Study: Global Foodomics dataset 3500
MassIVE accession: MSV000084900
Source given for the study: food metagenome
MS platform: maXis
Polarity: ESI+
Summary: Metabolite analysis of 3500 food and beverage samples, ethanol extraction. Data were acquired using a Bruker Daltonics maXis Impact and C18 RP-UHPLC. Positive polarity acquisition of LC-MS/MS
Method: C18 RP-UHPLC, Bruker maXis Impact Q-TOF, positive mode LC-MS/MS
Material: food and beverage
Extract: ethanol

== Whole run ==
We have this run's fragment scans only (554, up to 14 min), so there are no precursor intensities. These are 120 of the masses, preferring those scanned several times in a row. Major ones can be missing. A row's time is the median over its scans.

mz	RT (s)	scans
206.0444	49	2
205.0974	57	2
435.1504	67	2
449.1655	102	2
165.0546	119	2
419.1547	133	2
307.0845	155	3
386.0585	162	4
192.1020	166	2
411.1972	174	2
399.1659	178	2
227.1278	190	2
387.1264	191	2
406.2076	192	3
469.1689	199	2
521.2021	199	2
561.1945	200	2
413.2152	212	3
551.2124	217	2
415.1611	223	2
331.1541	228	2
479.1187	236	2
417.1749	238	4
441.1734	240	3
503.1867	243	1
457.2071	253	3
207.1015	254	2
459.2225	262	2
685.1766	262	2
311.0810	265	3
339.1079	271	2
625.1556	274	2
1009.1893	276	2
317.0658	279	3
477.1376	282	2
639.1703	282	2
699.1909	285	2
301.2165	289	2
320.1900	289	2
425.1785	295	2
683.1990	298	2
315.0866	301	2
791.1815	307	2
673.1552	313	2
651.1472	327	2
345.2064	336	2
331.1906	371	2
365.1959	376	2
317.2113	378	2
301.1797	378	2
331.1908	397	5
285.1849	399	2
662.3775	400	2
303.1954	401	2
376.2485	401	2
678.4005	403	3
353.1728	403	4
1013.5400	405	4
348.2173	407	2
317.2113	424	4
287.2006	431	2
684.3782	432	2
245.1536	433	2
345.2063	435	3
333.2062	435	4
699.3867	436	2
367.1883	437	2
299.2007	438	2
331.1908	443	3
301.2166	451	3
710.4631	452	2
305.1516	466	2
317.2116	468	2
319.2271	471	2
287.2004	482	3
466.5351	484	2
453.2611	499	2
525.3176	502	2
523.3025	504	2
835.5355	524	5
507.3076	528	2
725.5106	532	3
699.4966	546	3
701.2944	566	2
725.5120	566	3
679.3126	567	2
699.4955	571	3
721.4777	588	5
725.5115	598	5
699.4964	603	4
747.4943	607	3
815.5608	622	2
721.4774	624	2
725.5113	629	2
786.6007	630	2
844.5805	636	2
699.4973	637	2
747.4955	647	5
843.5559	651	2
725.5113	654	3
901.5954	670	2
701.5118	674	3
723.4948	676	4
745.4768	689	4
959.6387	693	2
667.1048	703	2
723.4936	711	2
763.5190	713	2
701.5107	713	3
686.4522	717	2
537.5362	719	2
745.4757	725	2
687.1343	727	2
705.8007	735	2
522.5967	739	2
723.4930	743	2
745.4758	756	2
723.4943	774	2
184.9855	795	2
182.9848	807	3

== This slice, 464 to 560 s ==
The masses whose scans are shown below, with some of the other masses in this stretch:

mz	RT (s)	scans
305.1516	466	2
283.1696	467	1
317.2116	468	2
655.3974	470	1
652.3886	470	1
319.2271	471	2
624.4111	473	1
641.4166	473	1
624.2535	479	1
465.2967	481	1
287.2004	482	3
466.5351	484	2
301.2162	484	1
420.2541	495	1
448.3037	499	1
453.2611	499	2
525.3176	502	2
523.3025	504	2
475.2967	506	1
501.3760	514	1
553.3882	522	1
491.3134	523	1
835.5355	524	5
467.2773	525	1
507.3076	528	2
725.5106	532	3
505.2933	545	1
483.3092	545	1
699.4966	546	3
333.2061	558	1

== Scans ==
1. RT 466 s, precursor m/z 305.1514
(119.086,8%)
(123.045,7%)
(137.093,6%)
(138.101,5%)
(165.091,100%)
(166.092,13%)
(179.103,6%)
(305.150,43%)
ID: Tentatively Miltirone, CC(C)C1=Cc2ccc3c(c2C(=O)C1=O)CCCC3(C)C (C19H22O2, [M+Na]+). This ion alone may not settle the call. (p = 0.57).
Peak assignments:
119.086 = C9H11+ (loss of C10H11NaO2)
123.045 = C7H7O2+ (loss of C12H15Na)
137.093 = C7H14NaO+ (loss of C12H8O)
165.091 = C10H13O2+ (loss of C9H9Na)
305.150 = C19H22NaO2+ precursor

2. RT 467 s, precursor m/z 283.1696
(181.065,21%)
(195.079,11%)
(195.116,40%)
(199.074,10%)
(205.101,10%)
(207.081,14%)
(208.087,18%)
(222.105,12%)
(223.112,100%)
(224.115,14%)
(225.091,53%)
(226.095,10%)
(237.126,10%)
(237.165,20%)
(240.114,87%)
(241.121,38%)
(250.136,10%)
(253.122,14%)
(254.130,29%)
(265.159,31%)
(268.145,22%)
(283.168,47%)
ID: Elutes with scan 1, and the two masses fit one molecule, C19H22O2, as [M+Na]+ there and [M+H]+ here. Tentatively Miltirone, CC(C)C1=Cc2ccc3c(c2C(=O)C1=O)CCCC3(C)C (C19H22O2, [M+H]+). (p = 0.61). Class: Prenol lipids.
Peak assignments:
181.065 = C13H9O+ (loss of C6H14O)
195.116 = C15H15+ (loss of C4H8O2)
205.101 = C16H13+
208.087 = C15H12O+•
223.112 = C16H15O+ (loss of C3H8O)
225.091 = C15H13O2+ (loss of C4H10)
240.114 = C16H16O2+•
253.122 = C17H17O2+ (loss of C2H6)
254.130 = C17H18O2+•
265.159 = C19H21O+ (loss of H2O)
268.145 = C18H20O2+•
283.168 = C19H23O2+ precursor
Possible structures for C19H22O2 [M+H]+ (probability):
Miltirone, CC(C)C1=Cc2ccc3c(c2C(=O)C1=O)CCCC3(C)C: 0.61
other: 0.39

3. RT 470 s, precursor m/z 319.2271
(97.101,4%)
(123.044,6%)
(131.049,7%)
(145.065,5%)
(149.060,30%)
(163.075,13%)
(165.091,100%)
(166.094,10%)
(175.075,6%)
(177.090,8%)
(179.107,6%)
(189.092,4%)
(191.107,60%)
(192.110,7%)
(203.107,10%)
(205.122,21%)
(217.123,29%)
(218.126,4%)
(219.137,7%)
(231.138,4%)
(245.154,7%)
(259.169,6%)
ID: Likely formula C20H30O3 ([M+H]+, ion C20H31O3+). (p = 0.73). Class: Prenol lipids.
Peak assignments:
97.101 = C7H13+
123.044 = C7H7O2+ (loss of C13H24O)
131.049 = C9H7O+ (loss of C11H24O2)
145.065 = C10H9O+ (loss of C10H22O2)
149.060 = C9H9O2+ (loss of C11H22O)
163.075 = C10H11O2+ (loss of C10H20O)
165.091 = C10H13O2+ (loss of C10H18O)
175.075 = C11H11O2+ (loss of C9H20O)
177.090 = C11H13O2+ (loss of C9H18O)
179.107 = C11H15O2+ (loss of C9H16O)
189.092 = C12H13O2+ (loss of C8H18O)
191.107 = C12H15O2+ (loss of C8H16O)
203.107 = C13H15O2+ (loss of C7H16O)
205.122 = C13H17O2+ (loss of C7H14O)
217.123 = C14H17O2+ (loss of C6H14O)
219.137 = C14H19O2+ (loss of C6H12O)
231.138 = C15H19O2+ (loss of C5H12O)
245.154 = C16H21O2+ (loss of C4H10O)
259.169 = C17H23O2+ (loss of C3H8O)

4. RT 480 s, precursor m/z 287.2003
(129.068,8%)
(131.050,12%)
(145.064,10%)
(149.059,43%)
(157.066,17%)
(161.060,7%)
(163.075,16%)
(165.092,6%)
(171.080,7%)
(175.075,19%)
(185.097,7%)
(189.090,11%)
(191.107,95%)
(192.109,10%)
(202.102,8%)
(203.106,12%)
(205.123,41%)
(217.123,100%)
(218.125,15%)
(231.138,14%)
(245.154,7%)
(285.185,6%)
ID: The ion is C19H27O2+. (p = 0.99). Class: Prenol lipids.
Peak assignments:
131.050 = C9H7O+ (loss of C10H20O)
145.064 = C10H9O+ (loss of C9H18O)
149.059 = C9H9O2+ (loss of C10H18)
161.060 = C10H9O2+ (loss of C9H18)
163.075 = C10H11O2+ (loss of C9H16)
165.092 = C10H13O2+ (loss of C9H14)
171.080 = C12H11O+ (loss of C7H16O)
175.075 = C11H11O2+ (loss of C8H16)
185.097 = C13H13O+ (loss of C6H14O)
189.090 = C12H13O2+ (loss of C7H14)
191.107 = C12H15O2+ (loss of C7H12)
203.106 = C13H15O2+ (loss of C6H12)
205.123 = C13H17O2+ (loss of C6H10)
217.123 = C14H17O2+ (loss of C5H10)
231.138 = C15H19O2+ (loss of C4H8)
245.154 = C16H21O2+ (loss of C3H6)

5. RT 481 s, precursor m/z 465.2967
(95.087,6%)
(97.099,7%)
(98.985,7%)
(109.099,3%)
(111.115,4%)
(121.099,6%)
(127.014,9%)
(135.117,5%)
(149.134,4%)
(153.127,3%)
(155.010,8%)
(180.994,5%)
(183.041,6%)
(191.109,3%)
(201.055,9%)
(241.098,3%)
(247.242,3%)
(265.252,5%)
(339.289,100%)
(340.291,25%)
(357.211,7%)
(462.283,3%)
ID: Likely formula C23H45O7P ([M+H]+, ion C23H46O7P+). (p = 0.79). Class: Glycerophospholipids. This ion alone may not settle the call.
Peak assignments:
98.985 = H4O4P+
135.117 = C10H15+
155.010 = C3H8O5P+
265.252 = C18H33O+
339.289 = C21H39O3+ (loss of C2H7O4P)

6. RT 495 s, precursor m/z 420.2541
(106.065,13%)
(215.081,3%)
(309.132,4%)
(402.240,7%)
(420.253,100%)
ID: Tentative composition C27H34NO3+.

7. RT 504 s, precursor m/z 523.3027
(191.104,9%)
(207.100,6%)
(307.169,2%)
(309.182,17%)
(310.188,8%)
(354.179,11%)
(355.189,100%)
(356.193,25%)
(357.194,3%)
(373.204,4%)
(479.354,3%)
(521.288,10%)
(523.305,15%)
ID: Likely formula C30H44O6 ([M+Na]+, ion C30H44NaO6+). (p = 0.82). Class: Prenol lipids.
Peak assignments:
191.104 = C10H16NaO2+
207.100 = C10H16NaO3+
309.182 = C19H26NaO2+
354.179 = C20H27NaO4+•
355.189 = C22H27O4+ (loss of C8H17NaO2)
523.305 = C30H44NaO6+ precursor
Possible structures for C30H44O6 [M+Na]+ (probability):
CCC1COC2C(C)OC(OCC34CC5C(C)CCC5C5(C=O)CC3C=C(C(C)C)C54C(=O)O)CC12: 0.20
other: 0.80

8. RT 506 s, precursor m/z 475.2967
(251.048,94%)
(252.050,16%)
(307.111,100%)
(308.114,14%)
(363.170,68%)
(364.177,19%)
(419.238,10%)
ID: Likely formula C28H43O4P ([M+H]+, ion C28H44O4P+). (p = 0.90). Class: Organic phosphoric acids and derivatives.
Peak assignments:
251.048 = C12H12O4P+
307.111 = C16H20O4P+ (loss of C12H24)

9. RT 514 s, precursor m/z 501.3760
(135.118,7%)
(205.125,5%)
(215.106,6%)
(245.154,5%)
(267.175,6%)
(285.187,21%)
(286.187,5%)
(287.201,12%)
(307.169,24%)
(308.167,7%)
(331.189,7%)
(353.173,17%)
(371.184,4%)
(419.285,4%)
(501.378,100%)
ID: Tentative composition C26H54NaO7+. This ion alone may not settle the call.

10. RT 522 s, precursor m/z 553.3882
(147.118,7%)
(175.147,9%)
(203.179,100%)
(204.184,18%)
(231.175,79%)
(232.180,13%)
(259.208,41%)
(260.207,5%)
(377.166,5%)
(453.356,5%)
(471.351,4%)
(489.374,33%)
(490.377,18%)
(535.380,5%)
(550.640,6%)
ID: Tentative composition C35H53O5+. (p = 0.76).
Peak assignments:
175.147 = C13H19+
203.179 = C15H23+
231.175 = C16H23O+
489.374 = C34H49O2+ (loss of CH2O2 + H2O)
535.380 = C35H51O4+ (loss of H2O)
Possible structures (probability):
Rehmannic acid, CC=C(C)C(=O)OC1CC(C)(C)CC2C3=CCC4C5(C)CCC(=O)C(C)(C)C5CCC4(C)C3(C)CCC12C(=O)O as [M+H]+: 0.13
CC(C)=CCCC1(C)C(CC=C(C)C)CC2(CC=C(C)C)C(=O)OC(CC=C(C)C)(C2=O)C1C(=O)C(=O)C(C)C as [M+H]+: 0.04
CC1(C)CCC2(C(=O)O)CCC3(C)C(=CCC4C5(C)CCC(OC6OCC(O)C(O)C6O)C(C)(C)C5CCC43C)C2C1 as [M+H-2H2O]+: 0.03
other: 0.80

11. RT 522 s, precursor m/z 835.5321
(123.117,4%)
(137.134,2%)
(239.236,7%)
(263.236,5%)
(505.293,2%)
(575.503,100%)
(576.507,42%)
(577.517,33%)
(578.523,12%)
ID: Tentatively the lipid PI 34:2 (C43H79O13P, [M+H]+). (p = 0.64).
Peak assignments:
239.236 = C16H31O+
575.503 = C37H67O4+

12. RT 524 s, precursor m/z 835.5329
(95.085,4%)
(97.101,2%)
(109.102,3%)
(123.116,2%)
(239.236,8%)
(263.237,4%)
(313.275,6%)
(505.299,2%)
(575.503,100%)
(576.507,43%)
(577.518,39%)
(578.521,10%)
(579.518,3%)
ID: Tentatively the lipid PI 34:2 (C43H79O13P, [M+H]+). (p = 0.64).
Peak assignments:
95.085 = C7H11+
239.236 = C16H31O+
263.237 = C18H31O+
313.275 = C19H37O3+
575.503 = C37H67O4+
577.518 = C37H69O4+

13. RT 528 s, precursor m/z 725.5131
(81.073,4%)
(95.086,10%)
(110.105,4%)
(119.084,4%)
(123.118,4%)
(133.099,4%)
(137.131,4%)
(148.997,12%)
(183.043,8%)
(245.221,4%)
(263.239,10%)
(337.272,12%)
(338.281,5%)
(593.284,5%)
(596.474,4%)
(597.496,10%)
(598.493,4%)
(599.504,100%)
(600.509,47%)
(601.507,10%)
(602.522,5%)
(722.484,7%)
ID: Likely formula C41H73O8P ([M+H]+, ion C41H74O8P+). (p = 0.96).
Peak assignments:
95.086 = C7H11+
123.118 = C9H15+
183.043 = C5H12O5P+
599.504 = C39H67O4+ (loss of C2H7O4P)

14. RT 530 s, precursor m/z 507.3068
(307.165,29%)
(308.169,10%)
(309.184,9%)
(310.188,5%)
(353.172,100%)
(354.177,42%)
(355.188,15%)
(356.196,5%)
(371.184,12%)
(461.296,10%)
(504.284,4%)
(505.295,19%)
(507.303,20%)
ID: Tentative composition C30H44NaO5+. (p = 0.70).
Peak assignments:
309.184 = C21H25O2+ (loss of C9H19NaO3)
353.172 = C20H26NaO4+ (loss of C10H18O)
355.188 = C20H28NaO4+ (loss of C10H16O)
371.184 = C20H28NaO5+ (loss of C10H16)
507.303 = C30H44NaO5+ precursor

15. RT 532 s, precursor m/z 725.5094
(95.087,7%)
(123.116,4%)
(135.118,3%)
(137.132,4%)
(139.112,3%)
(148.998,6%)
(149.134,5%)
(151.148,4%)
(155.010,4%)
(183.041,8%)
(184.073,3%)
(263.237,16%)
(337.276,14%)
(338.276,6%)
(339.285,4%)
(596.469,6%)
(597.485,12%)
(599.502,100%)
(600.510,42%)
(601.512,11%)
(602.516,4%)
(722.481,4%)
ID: Likely formula C41H73O8P ([M+H]+, ion C41H74O8P+). (p = 0.97).
Peak assignments:
263.237 = C18H31O+
599.502 = C39H67O4+ (loss of C2H7O4P)
600.510 = C39H68O4+•

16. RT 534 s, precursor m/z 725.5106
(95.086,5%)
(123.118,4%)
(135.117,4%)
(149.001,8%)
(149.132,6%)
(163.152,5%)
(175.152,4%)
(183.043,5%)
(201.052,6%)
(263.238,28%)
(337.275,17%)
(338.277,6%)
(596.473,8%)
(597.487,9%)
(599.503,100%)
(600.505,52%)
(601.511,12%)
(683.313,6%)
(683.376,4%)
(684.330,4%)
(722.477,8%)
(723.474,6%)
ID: Likely formula C41H73O8P ([M+H]+, ion C41H74O8P+). (p = 0.96).
Peak assignments:
95.086 = C7H11+
123.118 = C9H15+
135.117 = C10H15+
149.132 = C11H17+
183.043 = C5H12O5P+
201.052 = C5H14O6P+
263.238 = C18H31O+
337.275 = C21H37O3+
599.503 = C39H67O4+ (loss of C2H7O4P)

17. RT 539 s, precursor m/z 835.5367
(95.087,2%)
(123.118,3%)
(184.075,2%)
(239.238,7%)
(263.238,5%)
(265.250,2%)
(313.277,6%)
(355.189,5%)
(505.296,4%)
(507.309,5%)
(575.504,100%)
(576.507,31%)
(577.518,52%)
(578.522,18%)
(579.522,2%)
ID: Tentatively the lipid PI 34:2 (C43H79O13P, [M+H]+). (p = 0.63).
Peak assignments:
239.238 = C16H31O+
263.238 = C18H31O+
507.309 = C25H48O8P+
575.504 = C37H67O4+
577.518 = C37H69O4+

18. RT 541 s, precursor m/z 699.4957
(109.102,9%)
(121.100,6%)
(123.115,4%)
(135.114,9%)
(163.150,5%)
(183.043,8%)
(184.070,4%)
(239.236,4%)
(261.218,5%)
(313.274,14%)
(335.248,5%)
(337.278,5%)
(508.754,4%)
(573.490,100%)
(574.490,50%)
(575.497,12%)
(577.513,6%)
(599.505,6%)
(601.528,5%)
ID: Tentative composition C39H72O8P+. This ion alone may not settle the call.

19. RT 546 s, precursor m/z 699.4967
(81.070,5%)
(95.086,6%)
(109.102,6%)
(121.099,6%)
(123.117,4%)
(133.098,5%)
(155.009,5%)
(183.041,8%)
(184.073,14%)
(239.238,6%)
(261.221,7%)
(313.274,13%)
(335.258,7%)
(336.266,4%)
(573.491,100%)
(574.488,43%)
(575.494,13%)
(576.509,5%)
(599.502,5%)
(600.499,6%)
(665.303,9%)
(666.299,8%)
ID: The ion is C39H72O8P+.

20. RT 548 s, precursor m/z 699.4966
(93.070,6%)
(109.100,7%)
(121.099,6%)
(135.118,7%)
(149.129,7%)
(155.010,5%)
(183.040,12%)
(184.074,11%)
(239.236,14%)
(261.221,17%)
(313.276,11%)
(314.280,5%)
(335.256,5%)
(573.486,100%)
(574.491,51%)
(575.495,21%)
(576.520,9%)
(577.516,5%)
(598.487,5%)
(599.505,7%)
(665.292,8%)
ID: Tentative composition C39H72O8P+. This ion alone may not settle the call. (p = 0.89).
Peak assignments:
93.070 = C7H9+
155.010 = C3H8O5P+
239.236 = C16H31O+
261.221 = C18H29O+
573.486 = C37H65O4+ (loss of C2H7O4P)
599.505 = C39H67O4+

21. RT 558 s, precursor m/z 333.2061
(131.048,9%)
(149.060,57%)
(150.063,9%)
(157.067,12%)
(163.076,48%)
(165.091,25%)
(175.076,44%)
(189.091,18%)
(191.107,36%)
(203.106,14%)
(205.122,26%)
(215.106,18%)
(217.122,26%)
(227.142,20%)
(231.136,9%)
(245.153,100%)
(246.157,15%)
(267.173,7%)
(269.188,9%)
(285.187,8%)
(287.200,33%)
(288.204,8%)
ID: Tentatively Carnosic acid, CC(C)c1cc2c(c(O)c1O)C1(C(=O)O)CCCC(C)(C)C1CC2 (C20H28O4, [M+H]+). (p = 0.52). Class: Prenol lipids.
Peak assignments:
131.048 = C9H7O+
149.060 = C9H9O2+ (loss of C11H20O2)
163.076 = C10H11O2+ (loss of C10H18O2)
165.091 = C10H13O2+ (loss of C10H16O2)
175.076 = C11H11O2+ (loss of C9H18O2)
189.091 = C12H13O2+ (loss of C8H16O2)
191.107 = C12H15O2+ (loss of C8H14O2)
203.106 = C13H15O2+ (loss of C7H14O2)
205.122 = C13H17O2+ (loss of C7H12O2)
215.106 = C14H15O2+ (loss of C6H14O2)
217.122 = C14H17O2+ (loss of C6H12O2)
227.142 = C16H19O+ (loss of C4H10O3)
245.153 = C16H21O2+ (loss of C4H8O2)
287.200 = C19H27O2+ (loss of CH2O2)
Possible structures for C20H28O4 [M+H]+ (probability):
Carnosic acid, CC(C)c1cc2c(c(O)c1O)C1(C(=O)O)CCCC(C)(C)C1CC2: 0.52
CC(C)c1cc(O)c2c(c1O)CCC1C(C)(C)CCCC21C(=O)O: 0.09
CC(C)c1cc2c(c(O)c1O)C1(OC=O)CCCC(C)(C)C1CC2: 0.09
other: 0.30

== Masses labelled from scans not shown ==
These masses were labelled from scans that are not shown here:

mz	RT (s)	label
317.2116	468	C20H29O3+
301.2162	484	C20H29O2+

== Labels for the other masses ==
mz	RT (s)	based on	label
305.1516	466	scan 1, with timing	probably [M+Na]+ of the molecule that gives 283.1696 (tentatively Miltirone)
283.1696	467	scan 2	tentatively Miltirone, C19H22O2 [M+H]+
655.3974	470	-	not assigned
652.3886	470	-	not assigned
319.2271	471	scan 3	probably C20H30O3 [M+H]+
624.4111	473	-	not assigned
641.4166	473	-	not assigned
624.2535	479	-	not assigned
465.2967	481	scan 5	probably C23H45O7P [M+H]+
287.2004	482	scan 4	C19H27O2+
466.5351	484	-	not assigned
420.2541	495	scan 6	tentatively C27H34NO3+
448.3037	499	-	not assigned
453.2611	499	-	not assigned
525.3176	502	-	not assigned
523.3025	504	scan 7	probably C30H44O6 [M+Na]+
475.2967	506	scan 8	probably C28H43O4P [M+H]+
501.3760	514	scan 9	tentatively C26H54NaO7+
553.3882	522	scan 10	tentatively C35H53O5+
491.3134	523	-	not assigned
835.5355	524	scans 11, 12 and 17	tentatively PI 34:2, C43H79O13P [M+H]+
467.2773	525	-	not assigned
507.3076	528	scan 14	tentatively C30H44NaO5+
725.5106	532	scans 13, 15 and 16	probably C41H73O8P [M+H]+
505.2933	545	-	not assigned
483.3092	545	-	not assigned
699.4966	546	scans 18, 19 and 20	tentatively C39H72O8P+
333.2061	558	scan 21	tentatively Carnosic acid, C20H28O4 [M+H]+

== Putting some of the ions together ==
- At 467 s, 2 masses probably come from one molecule, tentatively Miltirone (C19H22O2): 283.1696 [M+H]+ and 305.1516 [M+Na]+.